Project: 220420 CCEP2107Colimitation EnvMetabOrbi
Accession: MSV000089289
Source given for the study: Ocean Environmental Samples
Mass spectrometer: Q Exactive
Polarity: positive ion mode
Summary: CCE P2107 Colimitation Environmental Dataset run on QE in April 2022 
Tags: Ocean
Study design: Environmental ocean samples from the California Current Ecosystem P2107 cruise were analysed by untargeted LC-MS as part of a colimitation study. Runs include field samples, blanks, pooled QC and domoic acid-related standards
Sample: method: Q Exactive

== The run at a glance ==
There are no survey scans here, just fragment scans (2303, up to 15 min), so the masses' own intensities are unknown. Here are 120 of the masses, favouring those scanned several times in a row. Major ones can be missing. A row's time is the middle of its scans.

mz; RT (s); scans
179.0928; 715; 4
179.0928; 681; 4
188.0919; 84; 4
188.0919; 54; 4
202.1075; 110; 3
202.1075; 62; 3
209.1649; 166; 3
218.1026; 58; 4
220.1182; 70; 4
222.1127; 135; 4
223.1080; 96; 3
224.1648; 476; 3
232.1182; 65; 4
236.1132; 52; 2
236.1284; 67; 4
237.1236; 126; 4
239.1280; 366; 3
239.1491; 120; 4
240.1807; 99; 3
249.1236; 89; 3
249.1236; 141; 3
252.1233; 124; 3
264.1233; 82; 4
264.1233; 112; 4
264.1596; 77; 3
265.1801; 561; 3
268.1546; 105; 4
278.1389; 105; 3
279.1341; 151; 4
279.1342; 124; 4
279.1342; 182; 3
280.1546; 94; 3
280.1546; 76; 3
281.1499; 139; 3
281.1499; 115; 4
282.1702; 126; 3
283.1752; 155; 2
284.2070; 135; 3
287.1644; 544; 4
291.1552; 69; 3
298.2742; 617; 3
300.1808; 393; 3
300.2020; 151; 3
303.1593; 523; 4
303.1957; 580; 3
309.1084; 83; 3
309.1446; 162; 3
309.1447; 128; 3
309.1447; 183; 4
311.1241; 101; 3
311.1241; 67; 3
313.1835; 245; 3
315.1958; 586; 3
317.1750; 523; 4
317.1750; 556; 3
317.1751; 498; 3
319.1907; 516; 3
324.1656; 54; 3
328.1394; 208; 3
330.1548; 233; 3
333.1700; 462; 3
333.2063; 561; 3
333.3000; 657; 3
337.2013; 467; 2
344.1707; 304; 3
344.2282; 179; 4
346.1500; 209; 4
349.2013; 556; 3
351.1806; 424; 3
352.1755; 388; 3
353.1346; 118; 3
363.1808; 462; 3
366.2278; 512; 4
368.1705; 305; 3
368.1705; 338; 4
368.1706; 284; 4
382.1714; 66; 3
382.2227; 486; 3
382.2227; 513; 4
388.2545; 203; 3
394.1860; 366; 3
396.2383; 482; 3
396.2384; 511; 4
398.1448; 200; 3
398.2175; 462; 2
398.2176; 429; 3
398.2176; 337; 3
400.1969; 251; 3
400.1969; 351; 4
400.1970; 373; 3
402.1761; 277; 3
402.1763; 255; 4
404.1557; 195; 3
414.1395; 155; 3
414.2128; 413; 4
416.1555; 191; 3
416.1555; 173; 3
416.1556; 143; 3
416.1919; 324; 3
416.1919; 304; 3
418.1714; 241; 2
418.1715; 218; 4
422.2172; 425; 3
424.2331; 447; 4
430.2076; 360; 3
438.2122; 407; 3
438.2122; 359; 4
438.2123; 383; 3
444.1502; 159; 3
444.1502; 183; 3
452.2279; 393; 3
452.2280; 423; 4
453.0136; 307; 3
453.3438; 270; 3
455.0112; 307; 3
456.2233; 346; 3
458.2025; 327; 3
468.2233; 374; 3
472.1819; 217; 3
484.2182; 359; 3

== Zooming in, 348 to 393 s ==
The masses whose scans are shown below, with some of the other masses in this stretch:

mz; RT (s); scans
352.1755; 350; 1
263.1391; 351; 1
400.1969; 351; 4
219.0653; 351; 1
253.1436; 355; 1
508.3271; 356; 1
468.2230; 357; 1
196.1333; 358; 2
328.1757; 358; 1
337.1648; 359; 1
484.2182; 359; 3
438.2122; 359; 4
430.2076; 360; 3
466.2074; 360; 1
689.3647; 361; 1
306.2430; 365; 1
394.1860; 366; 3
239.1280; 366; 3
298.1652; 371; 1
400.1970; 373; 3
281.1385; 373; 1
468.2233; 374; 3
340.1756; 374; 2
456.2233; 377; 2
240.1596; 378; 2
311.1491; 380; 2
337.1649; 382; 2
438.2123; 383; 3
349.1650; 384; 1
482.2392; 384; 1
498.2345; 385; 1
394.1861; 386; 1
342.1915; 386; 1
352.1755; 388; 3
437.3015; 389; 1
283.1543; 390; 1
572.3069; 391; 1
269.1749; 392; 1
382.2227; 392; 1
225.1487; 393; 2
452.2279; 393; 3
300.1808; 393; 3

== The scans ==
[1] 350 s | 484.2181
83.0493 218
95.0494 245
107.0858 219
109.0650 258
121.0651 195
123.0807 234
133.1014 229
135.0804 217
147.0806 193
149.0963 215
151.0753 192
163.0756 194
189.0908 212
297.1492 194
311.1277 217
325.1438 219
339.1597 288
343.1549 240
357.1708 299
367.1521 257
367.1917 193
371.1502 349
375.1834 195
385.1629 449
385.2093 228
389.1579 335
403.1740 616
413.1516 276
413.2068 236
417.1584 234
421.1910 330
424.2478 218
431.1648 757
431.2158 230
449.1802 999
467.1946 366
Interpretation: The ion is C23H34NO10+.
Peak assignments: 83.0493: C5H7O+; 95.0494: C6H7O+; 107.0858: C8H11+; 109.0650: C7H9O+; 121.0651: C8H9O+; 123.0807: C8H11O+; 135.0804: C9H11O+; 147.0806: C10H11O+; 149.0963: C10H13O+; 151.0753: C9H11O2+; 163.0756: C10H11O2+; 189.0908: C12H13O2+; 325.1438: C20H21O4+; 339.1597: C21H23O4+; 343.1549: C20H23O5+; 357.1708: C21H25O5+; 371.1502: C21H23O6+; 385.2093: C19H31NO7+•; 403.1740: C22H27O7+; 431.2158: C20H33NO9+•; 449.1802: C23H29O9+ (H2O + NH3 lost)

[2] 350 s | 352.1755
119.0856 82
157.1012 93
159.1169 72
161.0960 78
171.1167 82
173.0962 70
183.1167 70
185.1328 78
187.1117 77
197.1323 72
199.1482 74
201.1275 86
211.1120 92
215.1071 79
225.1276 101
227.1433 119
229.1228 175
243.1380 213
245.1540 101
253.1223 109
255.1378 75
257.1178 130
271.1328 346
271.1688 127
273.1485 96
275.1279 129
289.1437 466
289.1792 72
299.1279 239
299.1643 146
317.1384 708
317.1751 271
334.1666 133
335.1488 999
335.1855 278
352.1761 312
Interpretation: The ion is C18H26NO6+.
Peak assignments: 119.0856: C9H11+; 157.1012: C12H13+ (C6H13NO6 lost); 159.1169: C12H15+ (C6H11NO6 lost); 161.0960: C11H13O+ (C7H13NO5 lost); 171.1167: C13H15+ (C5H11NO6 lost); 173.0962: C12H13O+ (C6H13NO5 lost); 183.1167: C14H15+ (C4H11NO6 lost); 185.1328: C14H17+ (C4H9NO6 lost); 187.1117: C13H15O+ (C5H11NO5 lost); 197.1323: C15H17+ (C3H9NO6 lost); 199.1482: C15H19+ (C3H7NO6 lost); 201.1275: C14H17O+ (C4H9NO5 lost); 211.1120: C15H15O+; 215.1071: C14H15O2+ (C4H11NO4 lost); 225.1276: C16H17O+; 227.1433: C16H19O+ (C2H7NO5 lost); 229.1228: C15H17O2+ (C3H9NO4 lost); 243.1380: C16H19O2+ (C2H7NO4 lost); 245.1540: C16H21O2+ (C2H5NO4 lost); 253.1223: C17H17O2+; 255.1378: C17H19O2+; 257.1178: C16H17O3+; 271.1328: C17H19O3+; 273.1485: C17H21O3+ (CH5NO3 lost); 275.1279: C16H19O4+ (C2H7NO2 lost); 289.1437: C17H21O4+ (CH5NO2 lost); 299.1279: C18H19O4+ (2 H2O + NH3 lost); 317.1384: C18H21O5+ (H2O + NH3 lost); 334.1666: C18H24NO5+ (H2O lost); 335.1488: C18H23O6+ (NH3 lost); 352.1761: C18H26NO6+ precursor

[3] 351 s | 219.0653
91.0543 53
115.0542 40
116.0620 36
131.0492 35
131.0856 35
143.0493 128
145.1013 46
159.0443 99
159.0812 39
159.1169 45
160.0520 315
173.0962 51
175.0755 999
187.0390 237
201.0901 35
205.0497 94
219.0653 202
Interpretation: The ion is C12H11O4+.
Peak assignments: 91.0543: C7H7+ (C5H4O4 lost); 115.0542: C9H7+ (C3H4O4 lost); 143.0493: C10H7O+ (C2H4O3 lost); 159.0443: C10H7O2+ (C2H4O2 lost); 160.0520: C10H8O2+•; 175.0755: C11H11O2+ (CO2 lost); 187.0390: C11H7O3+ (CH4O lost); 205.0497: C11H9O4+ (CH2 lost); 219.0653: C12H11O4+ precursor

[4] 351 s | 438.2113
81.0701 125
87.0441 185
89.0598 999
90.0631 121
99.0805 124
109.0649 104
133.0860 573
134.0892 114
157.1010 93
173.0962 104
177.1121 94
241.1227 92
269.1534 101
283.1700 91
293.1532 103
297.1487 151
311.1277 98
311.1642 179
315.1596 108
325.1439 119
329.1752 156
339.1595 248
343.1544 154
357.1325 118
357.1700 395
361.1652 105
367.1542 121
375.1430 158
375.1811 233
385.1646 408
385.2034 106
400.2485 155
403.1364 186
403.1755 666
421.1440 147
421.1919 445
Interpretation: Ion C22H32NO8+, likely [M+NH4]+ of C22H28O8; structure open.
Peak assignments: 81.0701: C6H9+; 87.0441: C4H7O2+; 89.0598: C4H9O2+; 99.0805: C6H11O+; 109.0649: C7H9O+; 157.1010: C12H13+; 173.0962: C12H13O+; 177.1121: C8H17O4+; 241.1227: C16H17O2+ (C6H15NO6 lost); 269.1534: C18H21O2+ (C4H11NO6 lost); 283.1700: C19H23O2+ (C3H9NO6 lost); 293.1532: C20H21O2+; 297.1487: C19H21O3+; 311.1277: C19H19O4+; 311.1642: C20H23O3+; 315.1596: C19H23O4+ (C3H9NO4 lost); 325.1439: C20H21O4+; 329.1752: C20H25O4+ (C2H7NO4 lost); 339.1595: C21H23O4+; 343.1544: C20H23O5+; 357.1325: C20H21O6+; 357.1700: C21H25O5+; 361.1652: C20H25O6+ (C2H7NO2 lost); 367.1542: C22H23O5+; 375.1430: C20H23O7+; 375.1811: C21H27O6+ (CH5NO2 lost); 385.1646: C22H25O6+ (2 H2O + NH3 lost); 403.1755: C22H27O7+ (H2O + NH3 lost)

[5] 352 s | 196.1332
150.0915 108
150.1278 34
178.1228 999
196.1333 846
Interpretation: The ion is C11H18NO2+.
Peak assignments: 150.0915: C9H12NO+ (C2H6O lost); 178.1228: C11H16NO+ (H2O lost); 196.1333: C11H18NO2+ precursor

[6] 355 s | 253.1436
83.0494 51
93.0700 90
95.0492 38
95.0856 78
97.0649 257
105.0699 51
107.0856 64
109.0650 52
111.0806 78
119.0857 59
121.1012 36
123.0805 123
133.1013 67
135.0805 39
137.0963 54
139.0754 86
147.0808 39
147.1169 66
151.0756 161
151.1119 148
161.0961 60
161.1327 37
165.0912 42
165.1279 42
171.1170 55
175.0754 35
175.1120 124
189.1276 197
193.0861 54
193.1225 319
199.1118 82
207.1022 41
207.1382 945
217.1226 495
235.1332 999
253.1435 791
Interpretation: Ion C14H21O4+, likely [M+H]+ of C14H20O4; structure open.
Peak assignments: 83.0494: C5H7O+ (C9H14O3 lost); 93.0700: C7H9+ (C7H12O4 lost); 95.0856: C7H11+ (C7H10O4 lost); 97.0649: C6H9O+ (C8H12O3 lost); 105.0699: C8H9+ (C6H12O4 lost); 107.0856: C8H11+ (C6H10O4 lost); 109.0650: C7H9O+ (C7H12O3 lost); 111.0806: C7H11O+ (C7H10O3 lost); 119.0857: C9H11+ (C5H10O4 lost); 123.0805: C8H11O+ (C6H10O3 lost); 137.0963: C9H13O+ (C5H8O3 lost); 139.0754: C8H11O2+ (C6H10O2 lost); 147.1169: C11H15+ (C3H6O4 lost); 151.0756: C9H11O2+ (C5H10O2 lost); 151.1119: C10H15O+ (C4H6O3 lost); 161.0961: C11H13O+ (C3H8O3 lost); 165.0912: C10H13O2+ (C4H8O2 lost); 165.1279: C11H17O+ (C3H4O3 lost); 171.1170: C13H15+; 175.1120: C12H15O+ (C2H6O3 lost); 189.1276: C13H17O+ (CH2O2 + H2O lost); 193.0861: C11H13O3+ (C3H8O lost); 193.1225: C12H17O2+ (C2H4O2 lost); 199.1118: C14H15O+ (3 H2O lost); 207.1022: C12H15O3+ (C2H6O lost); 207.1382: C13H19O2+ (CH2O2 lost); 217.1226: C14H17O2+ (2 H2O lost); 235.1332: C14H19O3+ (H2O lost); 253.1435: C14H21O4+ precursor

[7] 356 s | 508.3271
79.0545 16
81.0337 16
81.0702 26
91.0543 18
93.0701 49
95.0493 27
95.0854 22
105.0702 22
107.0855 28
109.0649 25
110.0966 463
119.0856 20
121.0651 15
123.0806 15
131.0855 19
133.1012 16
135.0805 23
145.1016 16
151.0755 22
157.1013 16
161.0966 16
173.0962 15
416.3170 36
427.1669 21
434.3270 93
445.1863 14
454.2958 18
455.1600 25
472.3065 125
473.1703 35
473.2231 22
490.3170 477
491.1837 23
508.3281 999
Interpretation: The ion is C28H46NO7+.
Peak assignments: 81.0702: C6H9+; 93.0701: C7H9+; 95.0493: C6H7O+; 95.0854: C7H11+; 105.0702: C8H9+; 107.0855: C8H11+; 109.0649: C7H9O+; 110.0966: C7H12N+; 119.0856: C9H11+; 135.0805: C9H11O+; 151.0755: C9H11O2+; 416.3170: C26H42NO3+ (C2H4O4 lost); 434.3270: C26H44NO4+ (C2H2O3 lost); 472.3065: C28H42NO5+ (2 H2O lost); 490.3170: C28H44NO6+ (H2O lost); 508.3281: C28H46NO7+ precursor

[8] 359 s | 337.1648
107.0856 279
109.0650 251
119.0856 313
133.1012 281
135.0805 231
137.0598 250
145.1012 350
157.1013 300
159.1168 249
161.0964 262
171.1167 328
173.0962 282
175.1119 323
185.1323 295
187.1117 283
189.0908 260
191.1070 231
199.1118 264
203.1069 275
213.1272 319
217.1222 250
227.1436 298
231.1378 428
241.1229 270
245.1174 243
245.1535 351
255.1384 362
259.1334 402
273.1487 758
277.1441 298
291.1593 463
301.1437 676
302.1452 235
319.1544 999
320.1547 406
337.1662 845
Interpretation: The ion is C18H25O6+.
Peak assignments: 107.0856: C8H11+; 109.0650: C7H9O+; 119.0856: C9H11+; 135.0805: C9H11O+; 137.0598: C8H9O2+; 157.1013: C12H13+ (C6H12O6 lost); 159.1168: C12H15+ (C6H10O6 lost); 161.0964: C11H13O+ (C7H12O5 lost); 171.1167: C13H15+ (C5H10O6 lost); 173.0962: C12H13O+ (C6H12O5 lost); 175.1119: C12H15O+ (C6H10O5 lost); 185.1323: C14H17+ (C4H8O6 lost); 187.1117: C13H15O+ (C5H10O5 lost); 189.0908: C12H13O2+ (C6H12O4 lost); 191.1070: C12H15O2+ (C6H10O4 lost); 199.1118: C14H15O+ (C4H10O5 lost); 203.1069: C13H15O2+ (C5H10O4 lost); 213.1272: C15H17O+ (C3H8O5 lost); 217.1222: C14H17O2+ (C4H8O4 lost); 227.1436: C16H19O+ (C2H6O5 lost); 231.1378: C15H19O2+ (C3H6O4 lost); 241.1229: C16H17O2+; 245.1174: C15H17O3+ (C3H8O3 lost); 245.1535: C16H21O2+ (C2H4O4 lost); 255.1384: C17H19O2+; 259.1334: C16H19O3+ (C2H6O3 lost); 273.1487: C17H21O3+ (CH2O2 + H2O lost); 277.1441: C16H21O4+ (C2H4O2 lost); 291.1593: C17H23O4+ (CH2O2 lost); 301.1437: C18H21O4+ (2 H2O lost); 319.1544: C18H23O5+ (H2O lost); 337.1662: C18H25O6+ precursor

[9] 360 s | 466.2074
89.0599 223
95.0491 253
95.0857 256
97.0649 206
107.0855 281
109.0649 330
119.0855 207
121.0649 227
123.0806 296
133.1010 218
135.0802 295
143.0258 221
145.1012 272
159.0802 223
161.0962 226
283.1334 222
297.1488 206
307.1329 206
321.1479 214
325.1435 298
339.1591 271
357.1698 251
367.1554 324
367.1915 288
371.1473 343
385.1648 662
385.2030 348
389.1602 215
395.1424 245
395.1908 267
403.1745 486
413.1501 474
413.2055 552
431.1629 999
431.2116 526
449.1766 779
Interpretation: The ion is C23H32NO9+.
Peak assignments: 89.0599: C4H9O2+; 95.0491: C6H7O+; 95.0857: C7H11+; 97.0649: C6H9O+; 107.0855: C8H11+; 109.0649: C7H9O+; 119.0855: C9H11+; 121.0649: C8H9O+; 123.0806: C8H11O+; 135.0802: C9H11O+; 159.0802: C11H11O+; 161.0962: C11H13O+; 283.1334: C18H19O3+ (C5H13NO6 lost); 297.1488: C19H21O3+ (C4H11NO6 lost); 307.1329: C20H19O3+; 321.1479: C21H21O3+; 325.1435: C20H21O4+; 339.1591: C21H23O4+; 357.1698: C21H25O5+ (C2H7NO4 lost); 367.1554: C22H23O5+; 385.1648: C22H25O6+; 389.1602: C21H25O7+ (C2H7NO2 lost); 403.1745: C22H27O7+ (CH5NO2 lost); 413.2055: C20H31NO8+•

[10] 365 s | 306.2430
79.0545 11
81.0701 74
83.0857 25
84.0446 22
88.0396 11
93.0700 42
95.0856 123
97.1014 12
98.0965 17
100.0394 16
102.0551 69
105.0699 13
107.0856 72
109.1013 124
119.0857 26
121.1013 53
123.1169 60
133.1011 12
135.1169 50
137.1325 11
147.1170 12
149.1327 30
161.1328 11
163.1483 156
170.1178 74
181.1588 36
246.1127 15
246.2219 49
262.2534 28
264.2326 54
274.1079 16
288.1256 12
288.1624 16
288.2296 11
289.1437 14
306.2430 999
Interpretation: The ion is C19H32NO2+.
Peak assignments: 79.0545: C6H7+; 81.0701: C6H9+; 83.0857: C6H11+; 84.0446: C4H6NO+; 88.0396: C3H6NO2+; 93.0700: C7H9+; 95.0856: C7H11+; 97.1014: C7H13+; 98.0965: C6H12N+; 100.0394: C4H6NO2+; 102.0551: C4H8NO2+; 105.0699: C8H9+; 107.0856: C8H11+ (C11H21NO2 lost); 109.1013: C8H13+ (C11H19NO2 lost); 119.0857: C9H11+ (C10H21NO2 lost); 123.1169: C9H15+ (C10H17NO2 lost); 135.1169: C10H15+ (C9H17NO2 lost); 137.1325: C10H17+ (C9H15NO2 lost); 147.1170: C11H15+ (C8H17NO2 lost); 149.1327: C11H17+ (C8H15NO2 lost); 161.1328: C12H17+ (C7H15NO2 lost); 163.1483: C12H19+ (C7H13NO2 lost); 170.1178: C9H16NO2+ (C10H16 lost); 181.1588: C12H21O+ (C7H11NO lost); 246.2219: C17H28N+ (C2H4O2 lost); 262.2534: C18H32N+ (CO2 lost); 264.2326: C17H30NO+ (C2H2O lost); 306.2430: C19H32NO2+ precursor

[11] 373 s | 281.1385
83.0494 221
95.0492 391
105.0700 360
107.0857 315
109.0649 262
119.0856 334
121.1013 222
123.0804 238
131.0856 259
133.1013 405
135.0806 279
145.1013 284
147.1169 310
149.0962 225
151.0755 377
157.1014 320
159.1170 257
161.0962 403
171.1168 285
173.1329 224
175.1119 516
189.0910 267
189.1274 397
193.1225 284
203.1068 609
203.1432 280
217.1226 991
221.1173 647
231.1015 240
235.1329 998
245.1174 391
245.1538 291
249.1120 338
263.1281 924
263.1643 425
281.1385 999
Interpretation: The ion is C15H21O5+.
Peak assignments: 83.0494: C5H7O+ (C10H14O4 lost); 95.0492: C6H7O+ (C9H14O4 lost); 105.0700: C8H9+ (C7H12O5 lost); 107.0857: C8H11+ (C7H10O5 lost); 109.0649: C7H9O+ (C8H12O4 lost); 119.0856: C9H11+ (C6H10O5 lost); 123.0804: C8H11O+ (C7H10O4 lost); 131.0856: C10H11+ (C5H10O5 lost); 135.0806: C9H11O+ (C6H10O4 lost); 147.1169: C11H15+ (C4H6O5 lost); 149.0962: C10H13O+ (C5H8O4 lost); 151.0755: C9H11O2+ (C6H10O3 lost); 157.1014: C12H13+ (C3H8O5 lost); 159.1170: C12H15+ (C3H6O5 lost); 161.0962: C11H13O+ (C4H8O4 lost); 171.1168: C13H15+ (C2H6O5 lost); 173.1329: C13H17+ (C2H4O5 lost); 175.1119: C12H15O+ (C3H6O4 lost); 189.0910: C12H13O2+ (C3H8O3 lost); 189.1274: C13H17O+ (C2H4O4 lost); 193.1225: C12H17O2+ (C3H4O3 lost); 203.1068: C13H15O2+ (C2H6O3 lost); 203.1432: C14H19O+ (CH2O4 lost); 217.1226: C14H17O2+ (CH2O2 + H2O lost); 221.1173: C13H17O3+ (C2H4O2 lost); 231.1015: C14H15O3+; 235.1329: C14H19O3+ (CH2O2 lost); 245.1174: C15H17O3+ (2 H2O lost); 249.1120: C14H17O4+ (CH4O lost); 263.1281: C15H19O4+ (H2O lost); 281.1385: C15H21O5+ precursor

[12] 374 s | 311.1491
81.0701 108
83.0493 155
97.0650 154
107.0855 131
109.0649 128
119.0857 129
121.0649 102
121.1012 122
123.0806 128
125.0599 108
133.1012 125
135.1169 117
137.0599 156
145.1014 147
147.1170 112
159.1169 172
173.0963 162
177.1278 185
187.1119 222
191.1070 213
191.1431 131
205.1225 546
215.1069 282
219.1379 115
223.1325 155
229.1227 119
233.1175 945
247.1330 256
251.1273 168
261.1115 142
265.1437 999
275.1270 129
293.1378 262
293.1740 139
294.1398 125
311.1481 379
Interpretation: Ion C16H23O6+, likely [M+H]+ of C16H22O6; structure open.
Peak assignments: 81.0701: C6H9+; 83.0493: C5H7O+; 97.0650: C6H9O+; 107.0855: C8H11+; 109.0649: C7H9O+; 119.0857: C9H11+ (C7H12O6 lost); 121.0649: C8H9O+ (C8H14O5 lost); 123.0806: C8H11O+ (C8H12O5 lost); 125.0599: C7H9O2+ (C9H14O4 lost); 135.1169: C10H15+ (C6H8O6 lost); 137.0599: C8H9O2+ (C8H14O4 lost); 147.1170: C11H15+ (C5H8O6 lost); 159.1169: C12H15+ (C4H8O6 lost); 173.0963: C12H13O+ (C4H10O5 lost); 177.1278: C12H17O+ (C4H6O5 lost); 187.1119: C13H15O+ (C3H8O5 lost); 191.1070: C12H15O2+ (C4H8O4 lost); 191.1431: C13H19O+ (C3H4O5 lost); 205.1225: C13H17O2+ (C3H6O4 lost); 215.1069: C14H15O2+; 219.1379: C14H19O2+ (C2H4O4 lost); 223.1325: C13H19O3+ (C3H4O3 lost); 229.1227: C15H17O2+; 233.1175: C14H17O3+ (C2H6O3 lost); 247.1330: C15H19O3+ (CH2O2 + H2O lost); 251.1273: C14H19O4+ (C2H4O2 lost); 261.1115: C15H17O4+; 265.1437: C15H21O4+ (CH2O2 lost); 293.1378: C16H21O5+ (H2O lost); 311.1481: C16H23O6+ precursor

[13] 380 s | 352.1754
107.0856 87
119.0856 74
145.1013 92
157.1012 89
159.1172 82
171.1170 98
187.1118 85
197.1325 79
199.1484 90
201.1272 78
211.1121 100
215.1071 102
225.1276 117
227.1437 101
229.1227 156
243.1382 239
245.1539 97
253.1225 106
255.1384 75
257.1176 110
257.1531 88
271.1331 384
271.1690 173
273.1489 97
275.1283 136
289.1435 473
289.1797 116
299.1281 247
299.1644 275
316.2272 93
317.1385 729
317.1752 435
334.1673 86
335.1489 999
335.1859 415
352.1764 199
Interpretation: The ion is C18H26NO6+.
Peak assignments: 107.0856: C8H11+; 119.0856: C9H11+; 157.1012: C12H13+ (C6H13NO6 lost); 159.1172: C12H15+ (C6H11NO6 lost); 171.1170: C13H15+ (C5H11NO6 lost); 187.1118: C13H15O+ (C5H11NO5 lost); 197.1325: C15H17+ (C3H9NO6 lost); 199.1484: C15H19+ (C3H7NO6 lost); 201.1272: C14H17O+ (C4H9NO5 lost); 211.1121: C15H15O+; 215.1071: C14H15O2+ (C4H11NO4 lost); 225.1276: C16H17O+; 227.1437: C16H19O+ (C2H7NO5 lost); 229.1227: C15H17O2+ (C3H9NO4 lost); 243.1382: C16H19O2+ (C2H7NO4 lost); 245.1539: C16H21O2+ (C2H5NO4 lost); 253.1225: C17H17O2+; 255.1384: C17H19O2+; 257.1176: C16H17O3+; 257.1531: C17H21O2+ (CH5NO4 lost); 271.1331: C17H19O3+; 273.1489: C17H21O3+ (CH5NO3 lost); 275.1283: C16H19O4+ (C2H7NO2 lost); 289.1435: C17H21O4+ (CH5NO2 lost); 299.1281: C18H19O4+ (2 H2O + NH3 lost); 317.1385: C18H21O5+ (H2O + NH3 lost); 335.1489: C18H23O6+ (NH3 lost); 352.1764: C18H26NO6+ precursor

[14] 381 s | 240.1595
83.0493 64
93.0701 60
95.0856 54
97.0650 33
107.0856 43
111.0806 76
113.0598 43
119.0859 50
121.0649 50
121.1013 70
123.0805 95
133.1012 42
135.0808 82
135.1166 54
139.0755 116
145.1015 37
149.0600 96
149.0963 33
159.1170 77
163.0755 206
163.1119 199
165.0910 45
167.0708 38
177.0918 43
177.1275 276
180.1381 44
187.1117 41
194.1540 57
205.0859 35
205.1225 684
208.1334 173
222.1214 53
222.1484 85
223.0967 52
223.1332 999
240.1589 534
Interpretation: The ion is C13H22NO3+.
Peak assignments: 83.0493: C5H7O+ (C8H15NO2 lost); 93.0701: C7H9+ (C6H13NO3 lost); 95.0856: C7H11+ (C6H11NO3 lost); 107.0856: C8H11+ (C5H11NO3 lost); 111.0806: C7H11O+ (C6H11NO2 lost); 113.0598: C6H9O2+ (C7H13NO lost); 119.0859: C9H11+ (C4H11NO3 lost); 121.0649: C8H9O+ (C5H13NO2 lost); 123.0805: C8H11O+ (C5H11NO2 lost); 135.0808: C9H11O+ (C4H11NO2 lost); 135.1166: C10H15+ (C3H7NO3 lost); 139.0755: C8H11O2+ (C5H11NO lost); 159.1170: C12H15+; 163.0755: C10H11O2+; 163.1119: C11H15O+ (C2H7NO2 lost); 165.0910: C10H13O2+ (C3H9NO lost); 177.0918: C11H13O2+; 177.1275: C12H17O+ (CH5NO2 lost); 180.1381: C11H18NO+ (C2H4O2 lost); 187.1117: C13H15O+ (2 H2O + NH3 lost); 194.1540: C12H20NO+ (CH2O2 lost); 205.1225: C13H17O2+ (H2O + NH3 lost); 208.1334: C12H18NO2+ (CH4O lost); 222.1484: C13H20NO2+ (H2O lost); 223.1332: C13H19O3+ (NH3 lost); 240.1589: C13H22NO3+ precursor

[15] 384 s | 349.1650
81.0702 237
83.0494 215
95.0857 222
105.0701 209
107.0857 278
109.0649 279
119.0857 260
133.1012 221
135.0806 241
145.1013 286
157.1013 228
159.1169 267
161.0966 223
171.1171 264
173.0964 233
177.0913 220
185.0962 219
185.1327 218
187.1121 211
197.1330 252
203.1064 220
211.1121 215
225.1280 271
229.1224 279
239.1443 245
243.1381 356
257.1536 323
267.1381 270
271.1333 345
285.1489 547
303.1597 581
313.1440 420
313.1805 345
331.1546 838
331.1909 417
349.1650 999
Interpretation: The ion is C19H25O6+.
Peak assignments: 81.0702: C6H9+; 83.0494: C5H7O+; 95.0857: C7H11+; 105.0701: C8H9+; 107.0857: C8H11+; 109.0649: C7H9O+; 119.0857: C9H11+; 135.0806: C9H11O+; 157.1013: C12H13+ (C7H12O6 lost); 159.1169: C12H15+ (C7H10O6 lost); 161.0966: C11H13O+ (C8H12O5 lost); 171.1171: C13H15+ (C6H10O6 lost); 173.0964: C12H13O+ (C7H12O5 lost); 177.0913: C11H13O2+ (C8H12O4 lost); 185.0962: C13H13O+ (C6H12O5 lost); 185.1327: C14H17+ (C5H8O6 lost); 187.1121: C13H15O+ (C6H10O5 lost); 197.1330: C15H17+ (C4H8O6 lost); 203.1064: C13H15O2+ (C6H10O4 lost); 211.1121: C15H15O+ (C4H10O5 lost); 225.1280: C16H17O+ (C3H8O5 lost); 229.1224: C15H17O2+ (C4H8O4 lost); 239.1443: C17H19O+ (C2H6O5 lost); 243.1381: C16H19O2+ (C3H6O4 lost); 257.1536: C17H21O2+ (C2H4O4 lost); 267.1381: C18H19O2+; 271.1333: C17H19O3+ (C2H6O3 lost); 285.1489: C18H21O3+ (CH2O2 + H2O lost); 303.1597: C18H23O4+ (CH2O2 lost); 313.1440: C19H21O4+ (2 H2O lost); 331.1546: C19H23O5+ (H2O lost); 349.1650: C19H25O6+ precursor

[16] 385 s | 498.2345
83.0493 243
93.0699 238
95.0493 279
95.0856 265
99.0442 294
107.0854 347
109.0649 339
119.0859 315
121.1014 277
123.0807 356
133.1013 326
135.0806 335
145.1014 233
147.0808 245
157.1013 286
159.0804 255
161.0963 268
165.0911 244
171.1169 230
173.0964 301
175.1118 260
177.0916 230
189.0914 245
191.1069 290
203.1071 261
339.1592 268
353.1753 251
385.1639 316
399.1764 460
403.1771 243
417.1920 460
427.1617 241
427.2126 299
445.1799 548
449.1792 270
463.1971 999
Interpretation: The ion is C24H36NO10+.
Peak assignments: 83.0493: C5H7O+; 93.0699: C7H9+; 95.0493: C6H7O+; 95.0856: C7H11+; 99.0442: C5H7O2+; 107.0854: C8H11+; 109.0649: C7H9O+; 119.0859: C9H11+; 123.0807: C8H11O+; 135.0806: C9H11O+; 147.0808: C10H11O+; 157.1013: C12H13+; 159.0804: C11H11O+; 161.0963: C11H13O+; 165.0911: C10H13O2+; 171.1169: C13H15+; 173.0964: C12H13O+; 175.1118: C12H15O+; 177.0916: C11H13O2+; 189.0914: C12H13O2+; 191.1069: C12H15O2+; 203.1071: C13H15O2+; 339.1592: C21H23O4+; 353.1753: C22H25O4+; 385.1639: C22H25O6+; 403.1771: C22H27O7+; 417.1920: C23H29O7+; 427.1617: C20H27O10+ (C4H9N lost); 463.1971: C24H31O9+ (H2O + NH3 lost)

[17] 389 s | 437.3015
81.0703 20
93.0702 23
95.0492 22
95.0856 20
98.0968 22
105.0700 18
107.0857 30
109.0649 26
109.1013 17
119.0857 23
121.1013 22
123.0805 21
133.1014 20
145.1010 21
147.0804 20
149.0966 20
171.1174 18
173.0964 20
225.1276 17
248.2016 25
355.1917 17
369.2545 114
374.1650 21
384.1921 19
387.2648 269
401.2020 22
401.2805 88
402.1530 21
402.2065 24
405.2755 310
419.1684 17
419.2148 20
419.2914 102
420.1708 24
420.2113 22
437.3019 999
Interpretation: Ion C24H41N2O5+, likely [M+H]+ of C24H40N2O5; structure open.
Peak assignments: 81.0703: C6H9+; 93.0702: C7H9+; 95.0492: C6H7O+; 95.0856: C7H11+; 98.0968: C6H12N+; 105.0700: C8H9+; 107.0857: C8H11+; 109.0649: C7H9O+; 109.1013: C8H13+; 119.0857: C9H11+; 123.0805: C8H11O+; 147.0804: C10H11O+; 149.0966: C10H13O+; 171.1174: C13H15+; 173.0964: C12H13O+; 225.1276: C16H17O+; 248.2016: C16H26NO+ (C8H15NO4 lost); 369.2545: C23H33N2O2+; 387.2648: C23H35N2O3+; 401.2805: C24H37N2O3+ (2 H2O lost); 405.2755: C23H37N2O4+ (CH4O lost); 419.2914: C24H39N2O4+ (H2O lost); 437.3019: C24H41N2O5+ precursor

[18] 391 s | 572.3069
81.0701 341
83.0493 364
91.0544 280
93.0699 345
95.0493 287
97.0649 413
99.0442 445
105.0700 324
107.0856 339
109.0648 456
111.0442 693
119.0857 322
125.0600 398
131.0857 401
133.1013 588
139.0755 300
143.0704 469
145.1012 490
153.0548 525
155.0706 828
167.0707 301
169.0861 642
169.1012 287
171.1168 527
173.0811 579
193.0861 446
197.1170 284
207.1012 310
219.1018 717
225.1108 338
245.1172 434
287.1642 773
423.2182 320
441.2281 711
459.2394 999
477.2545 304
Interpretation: The ion is C28H46NO11+.
Peak assignments: 81.0701: C6H9+; 83.0493: C5H7O+; 91.0544: C7H7+; 93.0699: C7H9+; 95.0493: C6H7O+; 97.0649: C6H9O+; 99.0442: C5H7O2+; 105.0700: C8H9+; 107.0856: C8H11+; 109.0648: C7H9O+; 111.0442: C6H7O2+; 119.0857: C9H11+; 125.0600: C7H9O2+; 131.0857: C10H11+; 139.0755: C8H11O2+; 143.0704: C7H11O3+; 153.0548: C8H9O3+; 155.0706: C8H11O3+; 167.0707: C9H11O3+; 169.0861: C9H13O3+; 169.1012: C13H13+; 171.1168: C13H15+; 173.0811: C8H13O4+; 193.0861: C11H13O3+; 197.1170: C11H17O3+; 207.1012: C12H15O3+; 219.1018: C13H15O3+; 245.1172: C15H17O3+; 287.1642: C18H23O3+; 423.2182: C26H31O5+; 441.2281: C26H33O6+; 459.2394: C26H35O7+

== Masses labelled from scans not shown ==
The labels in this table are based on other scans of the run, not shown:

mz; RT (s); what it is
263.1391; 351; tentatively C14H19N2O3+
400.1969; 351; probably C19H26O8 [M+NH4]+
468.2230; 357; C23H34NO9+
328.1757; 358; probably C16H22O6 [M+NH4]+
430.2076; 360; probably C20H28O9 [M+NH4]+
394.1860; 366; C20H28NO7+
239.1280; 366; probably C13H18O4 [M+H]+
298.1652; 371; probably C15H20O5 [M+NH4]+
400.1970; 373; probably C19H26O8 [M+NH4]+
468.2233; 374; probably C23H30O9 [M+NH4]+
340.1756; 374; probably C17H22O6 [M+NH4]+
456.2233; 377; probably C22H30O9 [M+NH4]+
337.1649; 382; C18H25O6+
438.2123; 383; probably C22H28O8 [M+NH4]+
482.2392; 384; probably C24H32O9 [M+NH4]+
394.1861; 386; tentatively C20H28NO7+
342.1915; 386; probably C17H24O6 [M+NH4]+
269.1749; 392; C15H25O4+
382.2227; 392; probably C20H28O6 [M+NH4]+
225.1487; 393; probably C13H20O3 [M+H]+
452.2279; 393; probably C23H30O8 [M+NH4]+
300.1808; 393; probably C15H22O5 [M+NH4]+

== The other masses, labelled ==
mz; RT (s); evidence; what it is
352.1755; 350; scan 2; C18H26NO6+
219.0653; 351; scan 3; C12H11O4+
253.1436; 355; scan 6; probably C14H20O4 [M+H]+
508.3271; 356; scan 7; C28H46NO7+
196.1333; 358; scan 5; C11H18NO2+
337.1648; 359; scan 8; C18H25O6+
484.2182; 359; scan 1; C23H34NO10+
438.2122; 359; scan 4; probably C22H28O8 [M+NH4]+
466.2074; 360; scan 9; C23H32NO9+
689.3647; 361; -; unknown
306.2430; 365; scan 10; C19H32NO2+
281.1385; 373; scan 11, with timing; probably [M+H]+ of the molecule that gives 298.1652 (C15H20O5)
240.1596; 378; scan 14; C13H22NO3+
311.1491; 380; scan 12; probably C16H22O6 [M+H]+
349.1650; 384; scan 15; C19H25O6+
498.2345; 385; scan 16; C24H36NO10+
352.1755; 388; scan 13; C18H26NO6+
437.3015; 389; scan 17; probably C24H40N2O5 [M+H]+
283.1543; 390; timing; probably [M+H]+ of the molecule that gives 300.1808 (C15H22O5)
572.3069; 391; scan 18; C28H46NO11+

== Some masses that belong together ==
- At 371 s, 2 masses probably come from one molecule, C15H20O5: 298.1652 [M+NH4]+ and 281.1385 [M+H]+.
- At 393 s, 2 masses probably come from one molecule, C15H22O5: 300.1808 [M+NH4]+ and 283.1543 [M+H]+.